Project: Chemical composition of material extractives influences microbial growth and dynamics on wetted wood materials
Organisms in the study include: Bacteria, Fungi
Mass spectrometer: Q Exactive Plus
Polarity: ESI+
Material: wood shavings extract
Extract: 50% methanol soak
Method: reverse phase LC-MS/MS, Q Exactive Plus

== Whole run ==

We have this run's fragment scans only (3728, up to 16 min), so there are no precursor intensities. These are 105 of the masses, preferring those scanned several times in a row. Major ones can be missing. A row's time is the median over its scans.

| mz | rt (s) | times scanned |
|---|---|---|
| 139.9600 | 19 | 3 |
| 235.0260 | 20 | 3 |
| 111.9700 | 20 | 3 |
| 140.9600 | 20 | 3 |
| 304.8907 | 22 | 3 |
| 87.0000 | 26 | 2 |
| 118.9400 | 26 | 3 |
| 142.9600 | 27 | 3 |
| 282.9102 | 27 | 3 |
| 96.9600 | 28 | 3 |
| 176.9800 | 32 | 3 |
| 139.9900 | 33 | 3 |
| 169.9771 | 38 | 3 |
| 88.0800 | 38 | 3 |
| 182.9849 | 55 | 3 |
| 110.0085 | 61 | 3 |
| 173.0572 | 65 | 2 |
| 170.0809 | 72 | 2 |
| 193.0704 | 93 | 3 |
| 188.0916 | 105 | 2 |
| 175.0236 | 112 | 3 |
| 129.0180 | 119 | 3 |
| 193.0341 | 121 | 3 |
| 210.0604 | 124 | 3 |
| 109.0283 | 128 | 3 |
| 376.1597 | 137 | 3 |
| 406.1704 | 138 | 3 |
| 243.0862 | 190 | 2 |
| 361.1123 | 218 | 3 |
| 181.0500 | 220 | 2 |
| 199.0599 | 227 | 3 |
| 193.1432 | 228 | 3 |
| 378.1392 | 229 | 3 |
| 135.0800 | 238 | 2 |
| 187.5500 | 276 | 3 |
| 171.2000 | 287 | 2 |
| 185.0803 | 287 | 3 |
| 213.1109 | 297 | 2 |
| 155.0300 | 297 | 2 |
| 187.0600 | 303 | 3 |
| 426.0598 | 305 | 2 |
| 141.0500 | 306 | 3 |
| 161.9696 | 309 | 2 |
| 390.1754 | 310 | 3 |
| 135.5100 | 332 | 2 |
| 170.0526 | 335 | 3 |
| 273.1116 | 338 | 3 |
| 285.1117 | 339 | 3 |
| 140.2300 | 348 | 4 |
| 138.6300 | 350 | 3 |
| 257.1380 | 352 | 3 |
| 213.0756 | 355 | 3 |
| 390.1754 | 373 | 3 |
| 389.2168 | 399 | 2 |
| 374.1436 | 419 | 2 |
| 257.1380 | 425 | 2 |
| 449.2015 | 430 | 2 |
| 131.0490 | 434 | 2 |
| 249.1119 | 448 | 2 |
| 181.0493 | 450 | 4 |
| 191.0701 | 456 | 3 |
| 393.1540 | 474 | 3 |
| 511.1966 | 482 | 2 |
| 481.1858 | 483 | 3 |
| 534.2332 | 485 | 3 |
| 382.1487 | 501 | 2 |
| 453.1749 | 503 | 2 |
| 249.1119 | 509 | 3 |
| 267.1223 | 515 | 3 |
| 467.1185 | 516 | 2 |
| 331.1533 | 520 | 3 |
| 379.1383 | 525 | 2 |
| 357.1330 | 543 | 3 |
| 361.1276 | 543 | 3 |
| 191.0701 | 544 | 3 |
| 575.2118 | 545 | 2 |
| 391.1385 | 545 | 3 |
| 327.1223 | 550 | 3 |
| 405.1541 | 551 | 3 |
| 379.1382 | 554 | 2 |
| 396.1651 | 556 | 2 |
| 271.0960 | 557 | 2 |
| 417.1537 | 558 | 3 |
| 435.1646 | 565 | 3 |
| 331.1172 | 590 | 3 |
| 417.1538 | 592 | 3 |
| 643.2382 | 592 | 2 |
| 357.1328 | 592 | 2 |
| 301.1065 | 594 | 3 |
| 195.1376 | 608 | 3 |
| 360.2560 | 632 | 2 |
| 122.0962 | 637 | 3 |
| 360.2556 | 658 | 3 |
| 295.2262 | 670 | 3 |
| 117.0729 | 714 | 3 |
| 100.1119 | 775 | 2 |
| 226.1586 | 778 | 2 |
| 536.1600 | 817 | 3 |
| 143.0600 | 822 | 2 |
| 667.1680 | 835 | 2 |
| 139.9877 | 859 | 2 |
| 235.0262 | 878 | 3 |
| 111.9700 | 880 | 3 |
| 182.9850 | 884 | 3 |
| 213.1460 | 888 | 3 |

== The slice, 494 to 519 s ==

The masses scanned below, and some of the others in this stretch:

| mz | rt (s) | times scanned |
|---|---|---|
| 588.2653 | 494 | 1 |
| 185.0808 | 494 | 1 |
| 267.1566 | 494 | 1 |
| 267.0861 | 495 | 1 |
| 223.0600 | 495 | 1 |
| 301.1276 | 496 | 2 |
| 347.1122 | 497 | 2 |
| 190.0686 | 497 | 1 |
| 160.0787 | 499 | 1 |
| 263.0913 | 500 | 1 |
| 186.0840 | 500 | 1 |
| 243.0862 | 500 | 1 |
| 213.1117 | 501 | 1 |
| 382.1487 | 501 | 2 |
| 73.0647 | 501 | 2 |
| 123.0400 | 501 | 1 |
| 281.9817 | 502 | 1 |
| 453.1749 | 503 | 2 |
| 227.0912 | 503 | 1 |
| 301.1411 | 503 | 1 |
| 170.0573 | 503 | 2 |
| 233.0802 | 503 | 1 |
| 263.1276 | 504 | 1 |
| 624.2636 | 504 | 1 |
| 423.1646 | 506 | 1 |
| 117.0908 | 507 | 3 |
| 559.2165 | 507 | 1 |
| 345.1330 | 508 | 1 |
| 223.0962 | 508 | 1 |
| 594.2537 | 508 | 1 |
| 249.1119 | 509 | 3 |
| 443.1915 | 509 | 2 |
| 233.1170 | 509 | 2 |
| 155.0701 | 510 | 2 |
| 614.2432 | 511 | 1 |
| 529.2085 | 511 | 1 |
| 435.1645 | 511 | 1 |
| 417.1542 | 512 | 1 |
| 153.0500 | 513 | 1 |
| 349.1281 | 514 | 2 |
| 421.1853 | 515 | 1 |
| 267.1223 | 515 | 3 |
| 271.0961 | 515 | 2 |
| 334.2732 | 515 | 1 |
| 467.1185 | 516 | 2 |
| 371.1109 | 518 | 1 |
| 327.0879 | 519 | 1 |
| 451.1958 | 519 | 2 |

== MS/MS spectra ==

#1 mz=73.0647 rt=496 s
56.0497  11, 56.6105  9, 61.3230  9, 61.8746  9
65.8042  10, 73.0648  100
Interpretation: Ion formula C4H9O+; adduct and structure open. A better scan would help confirm this.

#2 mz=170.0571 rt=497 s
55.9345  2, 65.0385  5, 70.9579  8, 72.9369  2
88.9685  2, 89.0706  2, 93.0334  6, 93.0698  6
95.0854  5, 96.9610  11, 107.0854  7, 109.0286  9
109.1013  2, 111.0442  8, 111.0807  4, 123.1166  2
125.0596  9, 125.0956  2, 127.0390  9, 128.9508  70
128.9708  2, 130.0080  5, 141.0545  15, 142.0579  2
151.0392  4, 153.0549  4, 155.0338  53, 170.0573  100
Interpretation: Low-mass fragments fit 141.0545 C7H9O3+, 127.0390 C6H7O3+, 125.0596 C7H9O2+, 111.0442 C6H7O2+, 109.0286 C6H5O2+.

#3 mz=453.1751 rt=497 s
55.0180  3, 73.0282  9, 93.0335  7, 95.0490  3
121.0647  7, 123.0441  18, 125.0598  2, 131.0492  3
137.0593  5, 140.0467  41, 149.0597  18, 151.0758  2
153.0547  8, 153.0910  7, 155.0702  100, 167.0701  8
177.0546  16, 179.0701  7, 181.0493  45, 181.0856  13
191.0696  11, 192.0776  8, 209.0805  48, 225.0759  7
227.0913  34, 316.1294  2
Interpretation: Fragment formulas: 209.0805 C11H13O4+, 155.0702 C8H11O3+. Ion formula C22H29O10+; adduct and structure open. (p = 1.00) Likely class: Organooxygen compounds.

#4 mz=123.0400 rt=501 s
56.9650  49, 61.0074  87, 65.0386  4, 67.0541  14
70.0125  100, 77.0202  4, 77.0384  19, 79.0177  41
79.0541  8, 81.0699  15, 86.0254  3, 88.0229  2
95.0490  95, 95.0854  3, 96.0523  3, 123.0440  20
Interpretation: Low-mass fragments fit 67.0541 C5H7+.

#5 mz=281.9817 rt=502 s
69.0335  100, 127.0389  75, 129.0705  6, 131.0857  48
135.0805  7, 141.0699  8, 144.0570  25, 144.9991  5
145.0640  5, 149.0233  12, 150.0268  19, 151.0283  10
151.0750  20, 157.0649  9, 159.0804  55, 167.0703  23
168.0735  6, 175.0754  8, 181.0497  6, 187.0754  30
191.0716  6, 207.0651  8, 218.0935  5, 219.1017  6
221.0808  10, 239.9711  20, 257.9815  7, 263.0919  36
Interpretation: Losses from the precursor: C2H2O to 239.9711. Low-mass fragments fit 69.0335 C4H5O+.

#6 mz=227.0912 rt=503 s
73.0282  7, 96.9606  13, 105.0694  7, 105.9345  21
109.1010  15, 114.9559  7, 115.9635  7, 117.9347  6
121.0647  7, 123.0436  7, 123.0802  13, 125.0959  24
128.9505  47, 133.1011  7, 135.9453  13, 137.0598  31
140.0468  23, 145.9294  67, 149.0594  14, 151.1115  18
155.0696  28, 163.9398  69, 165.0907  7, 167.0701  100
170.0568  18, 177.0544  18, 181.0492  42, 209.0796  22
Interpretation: Assigned ions: 209.0796 C11H13O4+, 181.0492 C9H9O4+, 167.0701 C9H11O3+, 155.0696 C8H11O3+, 137.0598 C8H9O2+, 125.0959 C8H13O+. Ion C11H15O5+, likely [M+H]+ of C11H14O5; structure open. (p = 0.86)

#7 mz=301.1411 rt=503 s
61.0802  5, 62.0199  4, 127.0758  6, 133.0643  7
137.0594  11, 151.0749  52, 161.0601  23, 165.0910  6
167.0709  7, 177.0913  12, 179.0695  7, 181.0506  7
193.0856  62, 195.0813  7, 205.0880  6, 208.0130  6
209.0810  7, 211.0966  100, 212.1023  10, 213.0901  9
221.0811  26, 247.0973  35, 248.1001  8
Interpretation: Assigned ions: 211.0966 C11H15O4+, 193.0856 C11H13O3+. Best ion formula, uncertain: C16H22NaO4+. (p = 0.64)

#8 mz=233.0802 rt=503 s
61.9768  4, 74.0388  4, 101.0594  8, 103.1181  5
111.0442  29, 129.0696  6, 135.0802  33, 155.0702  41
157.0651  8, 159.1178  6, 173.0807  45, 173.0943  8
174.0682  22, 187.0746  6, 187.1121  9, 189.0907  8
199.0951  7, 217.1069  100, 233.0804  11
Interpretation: Fragments: 189.0907 C12H13O2+, 157.0651 C11H9O+, 135.0802 C9H11O+, 129.0696 C10H9+, 111.0442 C6H7O2+, 101.0594 C5H9O2+. Best ion formula, uncertain: C13H13O4+.

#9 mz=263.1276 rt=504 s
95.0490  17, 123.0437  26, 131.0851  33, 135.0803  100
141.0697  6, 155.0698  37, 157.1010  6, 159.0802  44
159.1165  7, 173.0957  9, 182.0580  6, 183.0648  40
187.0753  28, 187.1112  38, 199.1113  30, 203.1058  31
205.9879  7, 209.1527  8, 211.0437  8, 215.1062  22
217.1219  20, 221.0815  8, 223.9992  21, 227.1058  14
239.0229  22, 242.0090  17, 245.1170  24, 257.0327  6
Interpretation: Assigned ions: 183.0648 C9H11O4+, 159.0802 C11H11O+, 135.0803 C9H11O+. Ion formula C15H19O4+; adduct and structure open. (p = 1.00)

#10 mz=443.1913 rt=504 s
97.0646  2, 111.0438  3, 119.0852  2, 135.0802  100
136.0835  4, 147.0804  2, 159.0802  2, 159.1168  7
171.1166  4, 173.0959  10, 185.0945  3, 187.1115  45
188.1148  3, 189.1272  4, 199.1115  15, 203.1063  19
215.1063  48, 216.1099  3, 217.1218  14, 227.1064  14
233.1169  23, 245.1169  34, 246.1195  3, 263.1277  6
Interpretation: Fragments: 245.1169 C15H17O3+, 233.1169 C14H17O3+, 215.1063 C14H15O2+, 203.1063 C13H15O2+, 187.1115 C13H15O+, 135.0802 C9H11O+. Ion C21H31O10+, likely [M+H]+ of C21H30O10; structure open. (p = 0.99).
Ranked candidates for C21H30O10 [M+H]+: CC(C=CC1(O)C(C)=CC(=O)CC1(C)COC1OC(CO)C(O)C(O)C1O)=CC(=O)O: 8%; CC(C=CC1(O)C(COC2OC(CO)C(O)C(O)C2O)=CC(=O)CC1(C)C)=CC(=O)O: 5%; not listed: 87%

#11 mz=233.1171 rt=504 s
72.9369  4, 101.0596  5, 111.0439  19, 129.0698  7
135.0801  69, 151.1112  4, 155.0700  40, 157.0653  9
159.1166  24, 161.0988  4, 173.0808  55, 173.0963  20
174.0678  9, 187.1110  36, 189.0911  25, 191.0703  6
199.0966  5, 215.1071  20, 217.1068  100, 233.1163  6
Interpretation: Best ion formula, uncertain: C14H17O3+. The call may need more than this one scan. (p = 0.81)

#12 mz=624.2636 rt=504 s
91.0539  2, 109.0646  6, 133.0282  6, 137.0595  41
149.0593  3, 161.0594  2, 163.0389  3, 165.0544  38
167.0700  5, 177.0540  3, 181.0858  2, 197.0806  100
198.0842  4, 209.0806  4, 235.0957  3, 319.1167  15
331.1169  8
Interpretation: Assigned product ions: 197.0806 C10H13O4+, 137.0595 C8H9O2+. Ion C30H42NO13+, likely [M+NH4]+ of C30H38O13; structure open. (p = 0.99)

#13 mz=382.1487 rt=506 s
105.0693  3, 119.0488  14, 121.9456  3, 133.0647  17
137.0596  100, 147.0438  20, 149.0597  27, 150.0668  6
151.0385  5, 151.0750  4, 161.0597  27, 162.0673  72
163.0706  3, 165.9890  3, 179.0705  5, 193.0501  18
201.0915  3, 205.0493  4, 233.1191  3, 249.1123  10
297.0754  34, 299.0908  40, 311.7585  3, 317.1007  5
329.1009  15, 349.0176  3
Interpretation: Peaks explained: 299.0908 C17H15O5+, 137.0596 C8H9O2+. Tentatively guaiacylglycerol-beta-vanillic acid ether, COc1cc(C(O)C(CO)Oc2ccc(C(=O)O)cc2OC)ccc1O (C18H20O8, [M+NH4]+). (p = 0.52).
Ranked candidates for C18H20O8 [M+NH4]+: guaiacylglycerol-beta-vanillic acid ether, COc1cc(C(O)C(CO)Oc2ccc(C(=O)O)cc2OC)ccc1O: 52%; COc1cc(C(=O)O)ccc1Oc1ccc(C(O)C(O)CO)cc1OC: 7%; not listed: 41%

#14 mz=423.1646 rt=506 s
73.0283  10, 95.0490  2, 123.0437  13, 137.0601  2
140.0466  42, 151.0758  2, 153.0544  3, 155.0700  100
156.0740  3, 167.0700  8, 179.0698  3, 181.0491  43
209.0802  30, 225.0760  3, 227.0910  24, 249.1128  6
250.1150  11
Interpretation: Ion C21H27O9+, likely [M+H]+ of C21H26O9; structure open. (p = 0.84).
Ranked candidates for C21H26O9 [M+H]+: COc1cc(C(O)C(CO)Oc2c(OC)cc(C(=O)CCO)cc2OC)ccc1O: 34%; not listed: 66%

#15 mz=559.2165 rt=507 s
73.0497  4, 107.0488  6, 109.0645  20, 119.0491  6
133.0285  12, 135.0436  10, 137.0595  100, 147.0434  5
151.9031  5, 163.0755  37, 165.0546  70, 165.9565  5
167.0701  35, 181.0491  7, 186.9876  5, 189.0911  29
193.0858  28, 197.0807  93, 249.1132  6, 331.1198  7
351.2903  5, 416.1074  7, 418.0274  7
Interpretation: Assigned product ions: 197.0807 C10H13O4+, 165.0546 C9H9O3+, 163.0755 C10H11O2+, 137.0595 C8H9O2+. Ion formula C29H35O11+; adduct and structure open. (p = 0.98)

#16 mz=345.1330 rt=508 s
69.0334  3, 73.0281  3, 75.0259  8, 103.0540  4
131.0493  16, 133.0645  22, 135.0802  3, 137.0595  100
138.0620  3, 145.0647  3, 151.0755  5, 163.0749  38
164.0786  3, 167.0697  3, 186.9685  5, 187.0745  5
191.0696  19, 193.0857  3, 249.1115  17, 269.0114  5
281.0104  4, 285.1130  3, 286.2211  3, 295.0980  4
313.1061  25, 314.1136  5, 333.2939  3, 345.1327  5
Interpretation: Ion C19H21O6+, likely [M+H]+ of C19H20O6; structure open. (p = 0.76)

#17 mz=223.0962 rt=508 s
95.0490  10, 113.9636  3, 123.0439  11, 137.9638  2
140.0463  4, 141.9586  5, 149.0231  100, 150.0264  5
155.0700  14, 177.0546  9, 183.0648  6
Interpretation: Assigned product ions: 155.0700 C8H11O3+, 149.0231 C8H5O3+, 123.0439 C7H7O2+. Ion C12H15O4+, likely [M+H]+ of C12H14O4; structure open. (p = 0.99).
Ranked candidates for C12H14O4 [M+H]+: Diethyl phthalate, CCOC(=O)c1ccccc1C(=O)OCC: 36%; not listed: 64%

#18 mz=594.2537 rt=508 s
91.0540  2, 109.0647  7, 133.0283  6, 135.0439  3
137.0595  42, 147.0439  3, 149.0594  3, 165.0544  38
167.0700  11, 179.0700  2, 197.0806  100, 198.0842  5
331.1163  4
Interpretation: Assigned ions: 197.0806 C10H13O4+, 165.0544 C9H9O3+, 137.0595 C8H9O2+. Ion C29H40NO12+, likely [M+NH4]+ of C29H36O12; structure open. (p = 0.99) Likely class: Dibenzylbutane lignans.

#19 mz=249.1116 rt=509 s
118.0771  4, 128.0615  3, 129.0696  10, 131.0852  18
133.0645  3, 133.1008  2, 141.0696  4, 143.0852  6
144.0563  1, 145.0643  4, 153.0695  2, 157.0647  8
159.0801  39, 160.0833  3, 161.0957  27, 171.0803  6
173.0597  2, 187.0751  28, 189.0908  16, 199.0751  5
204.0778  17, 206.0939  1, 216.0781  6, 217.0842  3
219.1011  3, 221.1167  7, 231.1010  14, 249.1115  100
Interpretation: Ion formula C14H17O4+; adduct and structure open. (p = 1.00)

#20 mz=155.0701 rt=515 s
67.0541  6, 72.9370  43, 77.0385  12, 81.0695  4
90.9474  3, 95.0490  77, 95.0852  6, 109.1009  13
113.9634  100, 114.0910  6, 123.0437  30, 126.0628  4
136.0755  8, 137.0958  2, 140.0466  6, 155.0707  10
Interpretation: Assigned product ions: 123.0437 C7H7O2+, 95.0490 C6H7O+. Ion formula C8H11O3+; adduct and structure open. Possibly formed in the source. Some main peaks are unassigned, so the spectrum may be mixed.

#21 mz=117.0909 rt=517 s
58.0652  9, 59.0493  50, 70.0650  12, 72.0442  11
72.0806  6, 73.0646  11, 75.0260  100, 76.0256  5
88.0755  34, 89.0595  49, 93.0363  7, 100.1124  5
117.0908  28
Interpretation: The ion at 59.0493 would be the monomer if this is a proton-bound dimer. Losses from the precursor: C2H4 to 89.0595. Low-mass fragments fit 89.0595 C4H9O2+, 88.0755 C4H10NO+, 72.0442 C3H6NO+, 70.0650 C4H8N+, 59.0493 C3H7O+.

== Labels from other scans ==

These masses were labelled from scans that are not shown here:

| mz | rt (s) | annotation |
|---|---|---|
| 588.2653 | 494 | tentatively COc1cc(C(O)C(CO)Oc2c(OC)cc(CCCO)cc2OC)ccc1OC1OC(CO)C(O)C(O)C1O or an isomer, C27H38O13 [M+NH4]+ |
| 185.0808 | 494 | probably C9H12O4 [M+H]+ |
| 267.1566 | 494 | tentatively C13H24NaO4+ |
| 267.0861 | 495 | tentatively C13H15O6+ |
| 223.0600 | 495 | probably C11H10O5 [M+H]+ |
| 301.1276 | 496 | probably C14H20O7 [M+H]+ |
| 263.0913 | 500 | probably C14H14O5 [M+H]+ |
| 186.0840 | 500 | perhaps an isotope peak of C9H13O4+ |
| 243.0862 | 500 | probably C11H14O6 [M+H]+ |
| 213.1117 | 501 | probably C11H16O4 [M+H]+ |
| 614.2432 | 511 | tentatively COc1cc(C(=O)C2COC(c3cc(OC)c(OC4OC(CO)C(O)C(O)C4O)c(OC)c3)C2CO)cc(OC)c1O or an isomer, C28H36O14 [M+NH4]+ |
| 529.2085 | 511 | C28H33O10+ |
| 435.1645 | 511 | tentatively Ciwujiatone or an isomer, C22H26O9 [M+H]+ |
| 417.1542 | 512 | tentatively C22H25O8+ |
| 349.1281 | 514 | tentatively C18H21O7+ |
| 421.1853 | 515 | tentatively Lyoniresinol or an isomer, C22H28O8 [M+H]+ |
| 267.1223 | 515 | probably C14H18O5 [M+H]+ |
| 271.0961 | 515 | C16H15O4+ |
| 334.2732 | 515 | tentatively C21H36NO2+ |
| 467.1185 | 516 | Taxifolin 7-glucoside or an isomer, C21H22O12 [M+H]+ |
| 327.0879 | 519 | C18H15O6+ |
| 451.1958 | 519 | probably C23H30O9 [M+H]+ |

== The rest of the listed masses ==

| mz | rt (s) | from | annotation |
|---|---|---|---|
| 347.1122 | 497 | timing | probably [M+H-H2O]+ of the molecule that gives 382.1487 (tentatively guaiacylglycerol-beta-vanillic acid ether) |
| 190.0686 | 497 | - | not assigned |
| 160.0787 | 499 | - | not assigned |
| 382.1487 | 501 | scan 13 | tentatively guaiacylglycerol-beta-vanillic acid ether, C18H20O8 [M+NH4]+ |
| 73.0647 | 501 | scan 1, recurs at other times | probably C4H9O+ (perhaps background, or a peak's tail) |
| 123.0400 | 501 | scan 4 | not assigned |
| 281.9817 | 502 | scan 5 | not assigned |
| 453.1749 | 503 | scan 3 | C22H29O10+ |
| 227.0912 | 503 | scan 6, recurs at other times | probably C11H14O5 [M+H]+ (perhaps background, or a peak's tail) |
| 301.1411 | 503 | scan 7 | tentatively C16H22NaO4+ |
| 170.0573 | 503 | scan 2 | not assigned |
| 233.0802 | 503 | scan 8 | tentatively C13H13O4+ |
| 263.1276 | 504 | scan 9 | C15H19O4+ |
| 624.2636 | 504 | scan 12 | probably C30H38O13 [M+NH4]+ |
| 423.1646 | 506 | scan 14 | probably C21H26O9 [M+H]+ |
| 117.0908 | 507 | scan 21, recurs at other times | not assigned (perhaps background, or a peak's tail) |
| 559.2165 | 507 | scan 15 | C29H35O11+ |
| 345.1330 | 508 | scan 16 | probably C19H20O6 [M+H]+ |
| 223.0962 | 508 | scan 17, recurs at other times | probably C12H14O4 [M+H]+ (perhaps background, or a peak's tail) |
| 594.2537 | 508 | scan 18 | probably C29H36O12 [M+NH4]+ |
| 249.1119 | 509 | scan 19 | C14H17O4+ |
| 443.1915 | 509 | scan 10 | probably C21H30O10 [M+H]+ |
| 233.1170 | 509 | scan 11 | tentatively C14H17O3+ |
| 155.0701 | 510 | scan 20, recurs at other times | probably C8H11O3+ (the spectrum may be mixed) (perhaps background, or a peak's tail) |
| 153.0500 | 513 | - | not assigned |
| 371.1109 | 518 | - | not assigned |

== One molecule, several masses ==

- At 501 s, 2 masses probably come from one molecule, tentatively guaiacylglycerol-beta-vanillic acid ether (C18H20O8): 382.1487 [M+NH4]+ and 347.1122 [M+H-H2O]+.